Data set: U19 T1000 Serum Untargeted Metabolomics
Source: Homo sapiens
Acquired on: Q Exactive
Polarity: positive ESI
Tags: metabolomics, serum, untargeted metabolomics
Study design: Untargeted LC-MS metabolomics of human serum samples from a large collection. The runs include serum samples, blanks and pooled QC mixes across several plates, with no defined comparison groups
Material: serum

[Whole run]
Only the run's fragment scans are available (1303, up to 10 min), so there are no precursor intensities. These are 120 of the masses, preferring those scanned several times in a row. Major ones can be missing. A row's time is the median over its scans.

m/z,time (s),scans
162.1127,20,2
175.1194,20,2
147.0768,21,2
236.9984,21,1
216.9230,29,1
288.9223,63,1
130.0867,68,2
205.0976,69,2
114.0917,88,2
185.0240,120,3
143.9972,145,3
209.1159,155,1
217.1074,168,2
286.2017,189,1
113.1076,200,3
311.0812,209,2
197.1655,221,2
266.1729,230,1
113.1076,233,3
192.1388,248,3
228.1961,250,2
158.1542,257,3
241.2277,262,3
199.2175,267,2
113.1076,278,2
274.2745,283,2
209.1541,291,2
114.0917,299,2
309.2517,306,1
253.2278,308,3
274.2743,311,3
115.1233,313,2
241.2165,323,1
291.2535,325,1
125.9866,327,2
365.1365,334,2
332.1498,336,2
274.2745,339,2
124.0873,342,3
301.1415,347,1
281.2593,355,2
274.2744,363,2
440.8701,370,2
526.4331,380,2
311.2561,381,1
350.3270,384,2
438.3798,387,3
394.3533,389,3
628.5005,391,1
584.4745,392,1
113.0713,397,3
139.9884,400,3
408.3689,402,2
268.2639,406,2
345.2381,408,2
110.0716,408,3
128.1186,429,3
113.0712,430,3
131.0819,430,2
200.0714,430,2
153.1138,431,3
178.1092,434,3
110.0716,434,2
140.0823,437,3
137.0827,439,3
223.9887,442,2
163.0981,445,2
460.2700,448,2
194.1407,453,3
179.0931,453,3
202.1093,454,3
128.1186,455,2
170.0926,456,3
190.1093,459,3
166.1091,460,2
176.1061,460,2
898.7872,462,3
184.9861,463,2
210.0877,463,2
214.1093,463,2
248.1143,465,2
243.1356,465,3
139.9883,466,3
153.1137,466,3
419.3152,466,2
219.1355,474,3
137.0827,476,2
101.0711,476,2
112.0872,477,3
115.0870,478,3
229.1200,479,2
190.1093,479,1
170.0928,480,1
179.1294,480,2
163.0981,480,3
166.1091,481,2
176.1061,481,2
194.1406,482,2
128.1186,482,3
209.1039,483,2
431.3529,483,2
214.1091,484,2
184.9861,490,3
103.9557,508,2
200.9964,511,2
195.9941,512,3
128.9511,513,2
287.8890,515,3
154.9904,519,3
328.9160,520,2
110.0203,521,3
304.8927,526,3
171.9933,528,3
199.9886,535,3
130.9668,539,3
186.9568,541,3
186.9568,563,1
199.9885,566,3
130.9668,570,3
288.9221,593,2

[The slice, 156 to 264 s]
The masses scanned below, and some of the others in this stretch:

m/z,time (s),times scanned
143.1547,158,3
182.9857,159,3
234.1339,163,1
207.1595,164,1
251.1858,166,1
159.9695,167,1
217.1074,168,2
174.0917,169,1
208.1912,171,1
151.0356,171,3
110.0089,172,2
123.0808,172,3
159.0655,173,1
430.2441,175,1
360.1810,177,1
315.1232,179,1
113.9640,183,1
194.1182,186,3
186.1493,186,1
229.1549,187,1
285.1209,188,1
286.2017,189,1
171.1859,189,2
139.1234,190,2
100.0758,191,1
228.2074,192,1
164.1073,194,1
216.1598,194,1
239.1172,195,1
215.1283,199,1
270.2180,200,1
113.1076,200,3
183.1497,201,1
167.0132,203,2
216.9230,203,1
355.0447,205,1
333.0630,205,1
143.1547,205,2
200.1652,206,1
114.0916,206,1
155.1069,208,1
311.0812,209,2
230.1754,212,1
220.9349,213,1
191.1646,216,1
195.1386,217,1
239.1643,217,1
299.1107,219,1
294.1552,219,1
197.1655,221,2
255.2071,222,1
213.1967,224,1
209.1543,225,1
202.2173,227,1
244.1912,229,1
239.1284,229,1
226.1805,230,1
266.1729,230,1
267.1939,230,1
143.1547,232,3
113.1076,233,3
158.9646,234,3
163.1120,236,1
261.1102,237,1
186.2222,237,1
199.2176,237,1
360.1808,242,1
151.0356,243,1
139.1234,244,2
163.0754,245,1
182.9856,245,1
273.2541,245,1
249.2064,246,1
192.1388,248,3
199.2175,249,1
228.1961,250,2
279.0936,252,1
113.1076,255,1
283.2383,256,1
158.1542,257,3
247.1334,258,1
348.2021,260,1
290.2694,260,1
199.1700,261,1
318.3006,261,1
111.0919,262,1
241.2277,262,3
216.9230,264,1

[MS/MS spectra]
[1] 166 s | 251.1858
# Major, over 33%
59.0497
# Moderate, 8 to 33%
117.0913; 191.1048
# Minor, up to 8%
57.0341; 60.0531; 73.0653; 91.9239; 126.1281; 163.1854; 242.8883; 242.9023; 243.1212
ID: Tentatively Tetrapropylene glycol, CC(O)COC(C)COC(C)COC(C)CO (C12H26O5, [M+H]+).
Chance of each structure for C12H26O5 [M+H]+:
  51% Tetrapropylene glycol, CC(O)COC(C)COC(C)COC(C)CO
  5% CC(O)COC(C)COCC(C)OCC(C)O
  5% 1-[2-[2-(2-hydroxypropoxy)propoxy]propoxy]propan-2-ol, CC(O)COCC(C)OCC(C)OCC(C)O
  5% CC(O)COCC(C)OC(C)COCC(C)O
  34% something else
Fragment ions:
  57.0341 = C3H5O+
  59.0497 = C3H7O+
  73.0653 = C4H9O+
  117.0913 = C6H13O2+

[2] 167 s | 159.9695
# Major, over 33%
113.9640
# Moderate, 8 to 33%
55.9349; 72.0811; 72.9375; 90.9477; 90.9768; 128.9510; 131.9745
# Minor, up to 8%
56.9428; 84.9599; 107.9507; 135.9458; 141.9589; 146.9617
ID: Likely inorganic or metal-containing ion.

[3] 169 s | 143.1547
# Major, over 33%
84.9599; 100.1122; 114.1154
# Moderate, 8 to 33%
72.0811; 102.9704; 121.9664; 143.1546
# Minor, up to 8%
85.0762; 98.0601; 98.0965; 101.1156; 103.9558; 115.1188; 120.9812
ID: Ion C8H19N2+, likely [M+H]+ of C8H18N2; structure open.
Fragment ions:
  72.0811 = C4H10N+ (loss of C4H9N)
  85.0762 = C4H9N2+ (loss of C4H10)
  98.0965 = C6H12N+ (loss of C2H7N)
  100.1122 = C6H14N+ (loss of C2H5N)
  143.1546 = C8H19N2+ precursor

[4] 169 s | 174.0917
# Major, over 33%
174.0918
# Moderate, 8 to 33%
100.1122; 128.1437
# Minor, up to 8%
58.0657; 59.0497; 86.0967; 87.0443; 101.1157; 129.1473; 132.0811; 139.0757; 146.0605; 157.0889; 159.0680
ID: Tentative composition C11H12NO+. This scan alone may not settle the call.

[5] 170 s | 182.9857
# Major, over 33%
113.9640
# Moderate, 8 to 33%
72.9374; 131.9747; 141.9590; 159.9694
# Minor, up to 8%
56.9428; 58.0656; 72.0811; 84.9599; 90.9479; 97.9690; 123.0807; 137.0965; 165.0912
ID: Likely inorganic or metal-containing ion.

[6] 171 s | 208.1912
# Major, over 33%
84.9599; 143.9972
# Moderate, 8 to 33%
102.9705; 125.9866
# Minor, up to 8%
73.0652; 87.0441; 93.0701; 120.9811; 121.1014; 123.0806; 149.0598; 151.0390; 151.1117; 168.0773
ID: Tentative composition C10H26NO3+. The call may need more than this one scan. Much of the strong signal is not assigned to this ion.

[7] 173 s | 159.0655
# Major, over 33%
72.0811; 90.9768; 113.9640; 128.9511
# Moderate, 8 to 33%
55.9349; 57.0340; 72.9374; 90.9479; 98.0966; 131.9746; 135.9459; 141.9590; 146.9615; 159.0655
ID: Composition C7H11O4+; not identified further. This scan alone may not settle the call. Much of the strong signal is not assigned to this ion.

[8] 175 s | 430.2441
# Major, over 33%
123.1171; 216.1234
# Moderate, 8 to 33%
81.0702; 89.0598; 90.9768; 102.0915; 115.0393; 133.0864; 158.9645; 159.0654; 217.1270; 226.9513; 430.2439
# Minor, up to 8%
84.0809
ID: Tentatively COC(=O)CCC(=O)OCCN1C(C)(C)CC(OC(=O)CCC(=O)OC)CC1(C)C (C21H35NO8, [M+H]+).
Chance of each structure for C21H35NO8 [M+H]+:
  66% COC(=O)CCC(=O)OCCN1C(C)(C)CC(OC(=O)CCC(=O)OC)CC1(C)C
  34% something else
Fragment ions:
  81.0702 = C6H9+
  84.0809 = C5H10N+
  89.0598 = C4H9O2+
  102.0915 = C5H12NO+
  115.0393 = C5H7O3+
  123.1171 = C9H15+
  133.0864 = C6H13O3+
  159.0654 = C7H11O4+
  216.1234 = C10H18NO4+
  430.2439 = C21H36NO8+ precursor

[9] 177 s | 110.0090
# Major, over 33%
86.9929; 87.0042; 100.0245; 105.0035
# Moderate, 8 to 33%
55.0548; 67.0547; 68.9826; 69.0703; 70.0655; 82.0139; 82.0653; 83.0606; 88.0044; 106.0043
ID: Probably not a sample metabolite as such: magnesium adduct ion, MgC3H4NO2+.

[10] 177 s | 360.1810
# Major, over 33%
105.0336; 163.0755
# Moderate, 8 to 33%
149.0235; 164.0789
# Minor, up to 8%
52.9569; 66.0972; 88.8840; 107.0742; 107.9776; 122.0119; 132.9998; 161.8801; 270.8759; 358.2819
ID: [M+NH4]+ of C20H22O5; probably Di(propylene glycol) dibenzoate, CC(COCC(C)OC(=O)c1ccccc1)OC(=O)c1ccccc1 or a near isomer. This scan alone may not settle the call.
Chance of each structure for C20H22O5 [M+NH4]+:
  45% Di(propylene glycol) dibenzoate, CC(COCC(C)OC(=O)c1ccccc1)OC(=O)c1ccccc1
  9% 2-(2-benzoyloxypropoxy)propyl benzoate, CC(COC(=O)c1ccccc1)OCC(C)OC(=O)c1ccccc1
  6% 2-(1-benzoyloxypropan-2-yloxy)propyl benzoate, CC(COC(=O)c1ccccc1)OC(C)COC(=O)c1ccccc1
  4% 3-(2-benzoyloxypropoxy)propyl benzoate, CC(COCCCOC(=O)c1ccccc1)OC(=O)c1ccccc1
  3% 1-(1-benzoyloxypropoxy)propyl benzoate, CCC(OC(=O)c1ccccc1)OC(CC)OC(=O)c1ccccc1
  33% something else
Fragment ions:
  105.0336 = C7H5O+
  149.0235 = C8H5O3+
  163.0755 = C10H11O2+

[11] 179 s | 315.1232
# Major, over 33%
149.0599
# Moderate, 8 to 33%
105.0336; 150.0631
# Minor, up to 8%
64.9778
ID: Tentatively Diethylene glycol dibenzoate, O=C(OCCOCCOC(=O)c1ccccc1)c1ccccc1 (C18H18O5, [M+H]+). This scan alone may not settle the call.
Chance of each structure for C18H18O5 [M+H]+:
  69% Diethylene glycol dibenzoate, O=C(OCCOCCOC(=O)c1ccccc1)c1ccccc1
  31% something else
Fragment ions:
  105.0336 = C7H5O+
  149.0599 = C9H9O2+

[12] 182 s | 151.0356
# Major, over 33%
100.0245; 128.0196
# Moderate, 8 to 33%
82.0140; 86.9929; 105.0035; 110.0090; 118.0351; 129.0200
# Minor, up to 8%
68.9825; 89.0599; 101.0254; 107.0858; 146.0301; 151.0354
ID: Probably not a sample metabolite as such: magnesium adduct ion, MgC5H7N2O2+.

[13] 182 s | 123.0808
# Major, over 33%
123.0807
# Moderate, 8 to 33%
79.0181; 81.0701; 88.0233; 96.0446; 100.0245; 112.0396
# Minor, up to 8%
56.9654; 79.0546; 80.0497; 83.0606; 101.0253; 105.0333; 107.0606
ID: Ion C8H11O+, likely [M+H]+ of C8H10O; structure open.

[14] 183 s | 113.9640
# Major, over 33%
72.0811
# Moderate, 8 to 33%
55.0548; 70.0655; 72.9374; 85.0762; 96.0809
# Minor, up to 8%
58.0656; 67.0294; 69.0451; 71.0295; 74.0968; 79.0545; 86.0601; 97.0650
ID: No formula scored well. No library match.

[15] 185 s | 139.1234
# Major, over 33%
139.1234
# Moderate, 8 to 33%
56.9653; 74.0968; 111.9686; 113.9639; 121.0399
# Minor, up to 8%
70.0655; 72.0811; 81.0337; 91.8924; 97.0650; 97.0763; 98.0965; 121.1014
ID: Tentative composition C8H15N2+. The call may need more than this one scan.

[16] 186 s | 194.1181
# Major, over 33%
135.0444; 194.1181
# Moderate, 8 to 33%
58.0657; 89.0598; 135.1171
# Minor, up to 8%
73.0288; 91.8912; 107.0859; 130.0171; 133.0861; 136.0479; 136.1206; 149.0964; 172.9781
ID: Tentative composition C11H16NO2+.
Fragment ions:
  58.0657 = C3H8N+
  73.0288 = C3H5O2+
  107.0859 = C8H11+ (loss of C3H5NO2)
  135.0444 = C8H7O2+ (loss of C3H9N)
  135.1171 = C10H15+ (loss of CHNO2)
  149.0964 = C10H13O+ (loss of CH3NO)
  194.1181 = C11H16NO2+ precursor

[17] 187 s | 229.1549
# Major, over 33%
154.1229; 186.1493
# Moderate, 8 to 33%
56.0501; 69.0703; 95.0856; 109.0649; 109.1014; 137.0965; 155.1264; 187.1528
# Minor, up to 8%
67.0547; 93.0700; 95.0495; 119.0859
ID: Ion C11H21N2O3+, likely [M+H]+ of C11H20N2O3; structure open.
Chance of each structure for C11H20N2O3 [M+H]+:
  30% Desthiobiotin methyl ester, COC(=O)CCCCCC1NC(=O)NC1C
  70% something else
Fragment ions:
  56.0501 = C3H6N+
  67.0547 = C5H7+
  69.0703 = C5H9+
  93.0700 = C7H9+
  95.0495 = C6H7O+
  95.0856 = C7H11+
  109.0649 = C7H9O+
  109.1014 = C8H13+
  119.0859 = C9H11+
  137.0965 = C9H13O+ (loss of C2H8N2O2)
  154.1229 = C9H16NO+ (loss of C2H5NO2)
  186.1493 = C10H20NO2+ (loss of HNCO)

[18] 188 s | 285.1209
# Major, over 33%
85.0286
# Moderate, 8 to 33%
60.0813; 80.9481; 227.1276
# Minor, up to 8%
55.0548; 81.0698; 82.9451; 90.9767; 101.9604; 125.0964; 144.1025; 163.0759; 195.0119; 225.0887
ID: By mass alone: 85.0286 C4H5O2+, 60.0813 C3H10N+. No formula scored well. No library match.

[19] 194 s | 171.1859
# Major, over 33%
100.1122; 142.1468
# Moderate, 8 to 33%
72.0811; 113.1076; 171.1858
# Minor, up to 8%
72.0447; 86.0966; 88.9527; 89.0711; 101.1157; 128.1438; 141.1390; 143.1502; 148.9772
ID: Ion C10H23N2+, likely [M+H]+ of C10H22N2; structure open.
Chance of each structure for C10H22N2 [M+H]+:
  17% N,N,N',N'-tetraethylethene-1,2-diamine, CCN(C=CN(CC)CC)CC
  83% something else
Fragment ions:
  72.0811 = C4H10N+ (loss of C6H13N)
  86.0966 = C5H12N+ (loss of C5H11N)
  100.1122 = C6H14N+ (loss of C4H9N)
  113.1076 = C6H13N2+ (loss of C4H10)
  128.1438 = C8H18N+ (loss of C2H5N)
  171.1858 = C10H23N2+ precursor

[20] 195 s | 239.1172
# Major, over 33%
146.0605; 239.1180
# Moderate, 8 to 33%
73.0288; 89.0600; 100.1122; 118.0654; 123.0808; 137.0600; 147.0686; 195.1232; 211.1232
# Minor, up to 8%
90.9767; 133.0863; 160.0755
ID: Neutral losses: CO to 211.1232. By mass alone: 133.0863 C6H13O3+, 123.0808 C8H11O+, 118.0654 C8H8N+, 100.1122 C6H14N+, 89.0600 C4H9O2+, 73.0288 C3H5O2+. No formula scored well. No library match.

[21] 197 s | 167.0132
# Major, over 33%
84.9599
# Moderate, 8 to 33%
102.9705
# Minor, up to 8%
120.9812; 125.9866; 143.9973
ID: Likely inorganic or metal-containing ion.

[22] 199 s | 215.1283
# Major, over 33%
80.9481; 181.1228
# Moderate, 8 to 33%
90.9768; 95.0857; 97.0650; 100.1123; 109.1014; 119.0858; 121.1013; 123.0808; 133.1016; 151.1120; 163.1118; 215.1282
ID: Tentative composition C11H19O4+.

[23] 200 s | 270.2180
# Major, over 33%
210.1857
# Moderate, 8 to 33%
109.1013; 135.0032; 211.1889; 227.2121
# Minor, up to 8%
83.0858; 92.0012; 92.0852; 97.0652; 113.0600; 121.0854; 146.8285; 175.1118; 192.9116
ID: Tentative composition C14H28N3O2+.
Fragment ions:
  83.0858 = C6H11+
  97.0652 = C6H9O+
  109.1013 = C8H13+
  113.0600 = C6H9O2+
  210.1857 = C13H24NO+ (loss of CH4N2O)
  227.2121 = C13H27N2O+ (loss of HNCO)

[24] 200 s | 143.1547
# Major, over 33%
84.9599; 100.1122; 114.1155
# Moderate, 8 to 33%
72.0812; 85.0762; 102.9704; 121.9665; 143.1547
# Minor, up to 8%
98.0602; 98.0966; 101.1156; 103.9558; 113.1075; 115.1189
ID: Ion C8H19N2+, likely [M+H]+ of C8H18N2; structure open.
Fragment ions:
  72.0812 = C4H10N+ (loss of C4H9N)
  85.0762 = C4H9N2+ (loss of C4H10)
  98.0966 = C6H12N+ (loss of C2H7N)
  100.1122 = C6H14N+ (loss of C2H5N)
  113.1075 = C6H13N2+ (loss of C2H6)
  143.1547 = C8H19N2+ precursor

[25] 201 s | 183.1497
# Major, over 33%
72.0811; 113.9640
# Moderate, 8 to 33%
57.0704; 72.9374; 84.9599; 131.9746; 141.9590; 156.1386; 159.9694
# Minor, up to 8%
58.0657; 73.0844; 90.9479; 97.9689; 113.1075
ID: Ion C10H19N2O+, likely [M+H]+ of C10H18N2O; structure open. Much of the strong signal is not assigned to this ion.

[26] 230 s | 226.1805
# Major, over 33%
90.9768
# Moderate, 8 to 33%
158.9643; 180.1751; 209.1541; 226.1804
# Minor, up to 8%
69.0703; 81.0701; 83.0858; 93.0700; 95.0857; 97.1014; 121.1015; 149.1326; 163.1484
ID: Tentative composition C13H24NO2+. Much of the strong signal is not assigned to this ion.

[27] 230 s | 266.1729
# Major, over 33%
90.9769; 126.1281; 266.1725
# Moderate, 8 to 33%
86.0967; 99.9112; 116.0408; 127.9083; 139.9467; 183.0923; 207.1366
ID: Composition C13H25NNaO3+; not identified further. This ion alone may not settle the call.

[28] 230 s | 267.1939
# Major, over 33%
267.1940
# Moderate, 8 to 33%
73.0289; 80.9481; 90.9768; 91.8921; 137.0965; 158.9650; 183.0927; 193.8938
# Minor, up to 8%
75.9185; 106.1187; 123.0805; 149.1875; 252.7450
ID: Tentative composition C14H28NaO3+. This ion alone may not settle the call.

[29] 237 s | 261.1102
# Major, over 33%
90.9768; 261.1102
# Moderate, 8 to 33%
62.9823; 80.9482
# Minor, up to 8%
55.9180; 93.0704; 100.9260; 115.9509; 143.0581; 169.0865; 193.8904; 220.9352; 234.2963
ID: Likely inorganic or metal-containing ion.

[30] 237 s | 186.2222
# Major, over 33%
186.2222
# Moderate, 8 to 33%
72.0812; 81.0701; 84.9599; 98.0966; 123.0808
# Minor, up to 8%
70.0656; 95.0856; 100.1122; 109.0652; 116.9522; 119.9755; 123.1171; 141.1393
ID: Composition C12H28N+; not identified further.

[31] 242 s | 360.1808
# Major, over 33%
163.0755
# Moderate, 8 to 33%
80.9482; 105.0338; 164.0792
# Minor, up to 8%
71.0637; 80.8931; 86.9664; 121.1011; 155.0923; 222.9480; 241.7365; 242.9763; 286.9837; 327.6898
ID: Ion C20H26NO5+, likely [M+NH4]+ of C20H22O5; structure open. This scan alone may not settle the call.
Chance of each structure for C20H22O5 [M+NH4]+:
  25% Di(propylene glycol) dibenzoate, CC(COCC(C)OC(=O)c1ccccc1)OC(=O)c1ccccc1
  11% 2-(2-benzoyloxypropoxy)propyl benzoate, CC(COC(=O)c1ccccc1)OCC(C)OC(=O)c1ccccc1
  8% 3-(3-benzoyloxypropoxy)propyl benzoate, O=C(OCCCOCCCOC(=O)c1ccccc1)c1ccccc1
  4% 2-(1-benzoyloxypropan-2-yloxy)propyl benzoate, CC(COC(=O)c1ccccc1)OC(C)COC(=O)c1ccccc1
  52% something else
Fragment ions:
  105.0338 = C7H5O+
  121.1011 = C9H13+
  163.0755 = C10H11O2+

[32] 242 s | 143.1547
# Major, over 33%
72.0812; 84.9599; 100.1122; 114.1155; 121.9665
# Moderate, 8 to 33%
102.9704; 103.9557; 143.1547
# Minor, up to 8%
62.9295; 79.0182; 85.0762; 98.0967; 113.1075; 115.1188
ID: Ion C8H19N2+, likely [M+H]+ of C8H18N2; structure open.
Fragment ions:
  72.0812 = C4H10N+ (loss of C4H9N)
  85.0762 = C4H9N2+ (loss of C4H10)
  98.0967 = C6H12N+ (loss of C2H7N)
  100.1122 = C6H14N+ (loss of C2H5N)
  113.1075 = C6H13N2+ (loss of C2H6)
  143.1547 = C8H19N2+ precursor

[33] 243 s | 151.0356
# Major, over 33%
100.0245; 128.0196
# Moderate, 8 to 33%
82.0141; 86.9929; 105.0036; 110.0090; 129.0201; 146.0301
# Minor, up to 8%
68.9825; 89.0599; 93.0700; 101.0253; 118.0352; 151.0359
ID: Probably not a sample metabolite as such: magnesium adduct ion, MgC5H7N2O2+.

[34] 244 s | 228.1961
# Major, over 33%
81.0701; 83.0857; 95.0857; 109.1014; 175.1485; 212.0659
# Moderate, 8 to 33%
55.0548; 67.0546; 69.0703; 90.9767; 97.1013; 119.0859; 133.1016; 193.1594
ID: Composition C13H26NO2+; not identified further.
Fragment ions:
  55.0548 = C4H7+
  67.0546 = C5H7+
  69.0703 = C5H9+
  81.0701 = C6H9+
  83.0857 = C6H11+
  95.0857 = C7H11+
  97.1013 = C7H13+
  109.1014 = C8H13+
  119.0859 = C9H11+
  133.1016 = C10H13+
  175.1485 = C13H19+ (loss of 2 H2O + NH3)
  193.1594 = C13H21O+ (loss of H2O + NH3)

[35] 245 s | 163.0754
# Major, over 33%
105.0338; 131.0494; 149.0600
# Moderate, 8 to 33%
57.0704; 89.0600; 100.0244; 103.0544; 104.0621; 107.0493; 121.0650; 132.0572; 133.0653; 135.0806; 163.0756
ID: Tentative composition C10H11O2+.
Chance of each structure for C10H12O3 [M+H-H2O]+:
  25% methyl 4-(1-hydroxyethyl)benzoate, COC(=O)c1ccc(C(C)O)cc1
  75% something else
Fragment ions:
  103.0544 = C8H7+ (loss of C2H4O2)
  104.0621 = C8H8+•
  105.0338 = C7H5O+ (loss of C3H6O)
  107.0493 = C7H7O+ (loss of C3H4O)
  121.0650 = C8H9O+ (loss of C2H2O)
  131.0494 = C9H7O+ (loss of CH4O)
  132.0572 = C9H8O+•
  133.0653 = C9H9O+ (loss of CH2O)
  135.0806 = C9H11O+ (loss of CO)
  149.0600 = C9H9O2+ (loss of CH2)
  163.0756 = C10H11O2+ precursor

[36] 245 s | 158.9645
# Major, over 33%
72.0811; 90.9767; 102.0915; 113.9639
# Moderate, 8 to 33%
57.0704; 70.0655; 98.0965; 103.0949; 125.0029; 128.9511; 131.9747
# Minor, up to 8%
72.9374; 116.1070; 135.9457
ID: Likely salt cluster ion. This scan alone may not settle the call.

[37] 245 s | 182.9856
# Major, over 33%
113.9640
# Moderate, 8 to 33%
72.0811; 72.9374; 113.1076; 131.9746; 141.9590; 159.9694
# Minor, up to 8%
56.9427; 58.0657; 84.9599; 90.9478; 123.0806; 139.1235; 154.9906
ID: Likely inorganic or metal-containing ion.

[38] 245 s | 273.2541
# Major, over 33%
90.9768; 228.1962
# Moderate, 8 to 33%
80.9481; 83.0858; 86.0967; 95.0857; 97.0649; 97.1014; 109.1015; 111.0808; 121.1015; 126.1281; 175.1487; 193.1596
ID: Neutral losses: C2H7N to 228.1962. By mass alone: 126.1281 C8H16N+, 109.1015 C8H13+, 97.1014 C7H13+, 95.0857 C7H11+, 86.0967 C5H12N+, 83.0858 C6H11+. No formula scored well. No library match.

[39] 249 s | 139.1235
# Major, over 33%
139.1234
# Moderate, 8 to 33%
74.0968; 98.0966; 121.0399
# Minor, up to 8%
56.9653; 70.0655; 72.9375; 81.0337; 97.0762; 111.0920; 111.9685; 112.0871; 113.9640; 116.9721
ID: Tentative composition C8H15N2+. This scan alone may not settle the call.

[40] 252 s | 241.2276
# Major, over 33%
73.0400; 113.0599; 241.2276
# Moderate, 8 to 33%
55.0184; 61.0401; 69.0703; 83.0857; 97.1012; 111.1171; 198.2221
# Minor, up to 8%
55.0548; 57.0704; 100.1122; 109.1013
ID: Ion C14H29N2O+, likely [M+H]+ of C14H28N2O; structure open.
Chance of each structure for C14H28N2O [M+H]+:
  8% 4-undecylimidazolidin-2-one, CCCCCCCCCCCC1CNC(=O)N1
  7% 5,5-dipentyl-1,3-diazinan-2-one, CCCCCC1(CCCCC)CNC(=O)NC1
  4% 4,5,6-tri(propan-2-yl)-1,3-diazepan-2-one, CC(C)C1CNC(=O)NC(C(C)C)C1C(C)C
  3% CCCCCC1(CCCCC)CCNC(=O)N1 (in silico)
  78% something else
Fragment ions:
  55.0184 = C3H3O+
  55.0548 = C4H7+
  57.0704 = C4H9+
  69.0703 = C5H9+
  73.0400 = C2H5N2O+
  83.0857 = C6H11+
  97.1012 = C7H13+
  100.1122 = C6H14N+
  111.1171 = C8H15+
  198.2221 = C13H28N+ (loss of HNCO)
  241.2276 = C14H29N2O+ precursor

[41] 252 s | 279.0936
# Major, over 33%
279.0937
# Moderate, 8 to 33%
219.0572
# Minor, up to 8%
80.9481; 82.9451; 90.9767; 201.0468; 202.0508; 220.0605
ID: Tentative composition C18H16OP+.

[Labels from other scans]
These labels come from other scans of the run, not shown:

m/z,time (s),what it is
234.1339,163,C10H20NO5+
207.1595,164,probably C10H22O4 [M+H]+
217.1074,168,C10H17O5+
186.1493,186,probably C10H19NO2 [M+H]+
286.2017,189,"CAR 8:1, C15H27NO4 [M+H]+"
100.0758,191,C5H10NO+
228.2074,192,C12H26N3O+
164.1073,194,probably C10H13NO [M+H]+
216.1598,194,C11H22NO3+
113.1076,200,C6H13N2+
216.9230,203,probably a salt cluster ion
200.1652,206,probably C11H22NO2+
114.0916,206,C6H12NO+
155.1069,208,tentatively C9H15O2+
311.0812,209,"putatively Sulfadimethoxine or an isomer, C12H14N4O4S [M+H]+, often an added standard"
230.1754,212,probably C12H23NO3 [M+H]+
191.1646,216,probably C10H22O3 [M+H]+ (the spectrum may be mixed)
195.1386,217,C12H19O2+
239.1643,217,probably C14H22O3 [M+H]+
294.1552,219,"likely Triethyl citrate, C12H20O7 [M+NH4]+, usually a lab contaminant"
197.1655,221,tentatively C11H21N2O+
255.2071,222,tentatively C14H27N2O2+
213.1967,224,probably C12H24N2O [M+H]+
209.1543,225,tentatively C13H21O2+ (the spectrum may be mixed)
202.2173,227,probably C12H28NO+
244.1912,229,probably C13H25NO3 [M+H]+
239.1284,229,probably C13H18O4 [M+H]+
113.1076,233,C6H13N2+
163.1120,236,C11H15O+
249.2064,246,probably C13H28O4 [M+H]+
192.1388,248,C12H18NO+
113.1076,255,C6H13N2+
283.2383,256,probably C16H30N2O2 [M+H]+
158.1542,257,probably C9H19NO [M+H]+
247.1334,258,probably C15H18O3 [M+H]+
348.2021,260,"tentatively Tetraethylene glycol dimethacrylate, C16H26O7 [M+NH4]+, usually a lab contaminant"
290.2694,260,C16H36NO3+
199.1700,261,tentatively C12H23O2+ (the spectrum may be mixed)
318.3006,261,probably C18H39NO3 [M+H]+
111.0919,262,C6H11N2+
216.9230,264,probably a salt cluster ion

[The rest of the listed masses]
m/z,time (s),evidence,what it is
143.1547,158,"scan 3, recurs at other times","probably C8H18N2 [M+H]+ (perhaps background, or a peak's tail)"
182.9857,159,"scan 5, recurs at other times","probably an inorganic or metal-containing ion (perhaps background, or a peak's tail)"
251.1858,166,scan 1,"tentatively Tetrapropylene glycol, C12H26O5 [M+H]+, usually a lab contaminant"
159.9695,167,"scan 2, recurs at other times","probably an inorganic or metal-containing ion (perhaps background, or a peak's tail)"
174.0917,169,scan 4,tentatively C11H12NO+
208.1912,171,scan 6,tentatively C10H26NO3+ (the spectrum may be mixed)
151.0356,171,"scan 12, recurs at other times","probably a magnesium adduct ion (perhaps background, or a peak's tail)"
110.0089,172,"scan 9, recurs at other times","probably a magnesium adduct ion (perhaps background, or a peak's tail)"
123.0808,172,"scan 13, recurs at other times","probably C8H10O [M+H]+ (perhaps background, or a peak's tail)"
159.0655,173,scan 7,probably C7H11O4+ (the spectrum may be mixed)
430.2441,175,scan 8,"tentatively COC(=O)CCC(=O)OCCN1C(C)(C)CC(OC(=O)CCC(=O)OC)CC1(C)C, C21H35NO8 [M+H]+, usually a lab contaminant"
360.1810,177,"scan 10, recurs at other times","likely Di(propylene glycol) dibenzoate or an isomer, C20H22O5 [M+NH4]+, usually a lab contaminant (perhaps background, or a peak's tail)"
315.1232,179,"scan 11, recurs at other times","tentatively Diethylene glycol dibenzoate, C18H18O5 [M+H]+, usually a lab contaminant (perhaps background, or a peak's tail)"
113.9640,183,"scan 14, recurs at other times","unassigned (perhaps background, or a peak's tail)"
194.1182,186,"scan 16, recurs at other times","tentatively C11H16NO2+ (perhaps background, or a peak's tail)"
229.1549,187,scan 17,probably C11H20N2O3 [M+H]+
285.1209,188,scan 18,unassigned
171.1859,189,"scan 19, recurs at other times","probably C10H22N2 [M+H]+ (perhaps background, or a peak's tail)"
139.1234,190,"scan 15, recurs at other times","tentatively C8H15N2+ (perhaps background, or a peak's tail)"
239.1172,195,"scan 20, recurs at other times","unassigned (perhaps background, or a peak's tail)"
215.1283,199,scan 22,tentatively C11H19O4+
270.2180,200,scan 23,tentatively C14H28N3O2+
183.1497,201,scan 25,probably C10H18N2O [M+H]+ (the spectrum may be mixed)
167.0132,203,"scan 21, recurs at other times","probably an inorganic or metal-containing ion (perhaps background, or a peak's tail)"
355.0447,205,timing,"probably [M+2Na-H]+ of the molecule that gives 311.0812 (putatively Sulfadimethoxine or an isomer), often an added standard"
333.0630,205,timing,"probably [M+Na]+ of the molecule that gives 311.0812 (putatively Sulfadimethoxine or an isomer), often an added standard"
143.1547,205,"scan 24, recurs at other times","probably C8H18N2 [M+H]+ (perhaps background, or a peak's tail)"
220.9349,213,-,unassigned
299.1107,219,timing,"probably [M+Na]+ of the molecule that gives 294.1552 (likely Triethyl citrate), usually a lab contaminant"
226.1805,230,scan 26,tentatively C13H24NO2+ (the spectrum may be mixed)
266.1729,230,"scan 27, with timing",probably [M+Na]+ of the molecule that gives 244.1912 (C13H25NO3)
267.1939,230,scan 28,tentatively C14H28NaO3+
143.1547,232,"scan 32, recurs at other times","probably C8H18N2 [M+H]+ (perhaps background, or a peak's tail)"
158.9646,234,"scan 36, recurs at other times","probably a salt cluster ion (perhaps background, or a peak's tail)"
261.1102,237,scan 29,probably an inorganic or metal-containing ion
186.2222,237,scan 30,probably C12H28N+
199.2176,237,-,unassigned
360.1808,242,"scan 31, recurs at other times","probably C20H22O5 [M+NH4]+ (perhaps background, or a peak's tail)"
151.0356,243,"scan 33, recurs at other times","probably a magnesium adduct ion (perhaps background, or a peak's tail)"
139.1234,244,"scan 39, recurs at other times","tentatively C8H15N2+ (perhaps background, or a peak's tail)"
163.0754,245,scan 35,tentatively C10H11O2+
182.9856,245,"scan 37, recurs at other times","probably an inorganic or metal-containing ion (perhaps background, or a peak's tail)"
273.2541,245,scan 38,unassigned
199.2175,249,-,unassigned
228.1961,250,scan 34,C13H26NO2+
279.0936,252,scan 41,tentatively C18H16OP+
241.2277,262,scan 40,probably C14H28N2O [M+H]+

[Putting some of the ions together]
- At 209 s, 3 masses probably come from one molecule, putatively Sulfadimethoxine or an isomer (C12H14N4O4S), often an added standard: 311.0812 [M+H]+, 333.0630 [M+Na]+ and 355.0447 [M+2Na-H]+.
- At 219 s, 2 masses probably come from one molecule, likely Triethyl citrate (C12H20O7), usually a lab contaminant: 294.1552 [M+NH4]+ and 299.1107 [M+Na]+.
- At 229 s, 2 masses probably come from one molecule, C13H25NO3: 244.1912 [M+H]+ and 266.1729 [M+Na]+.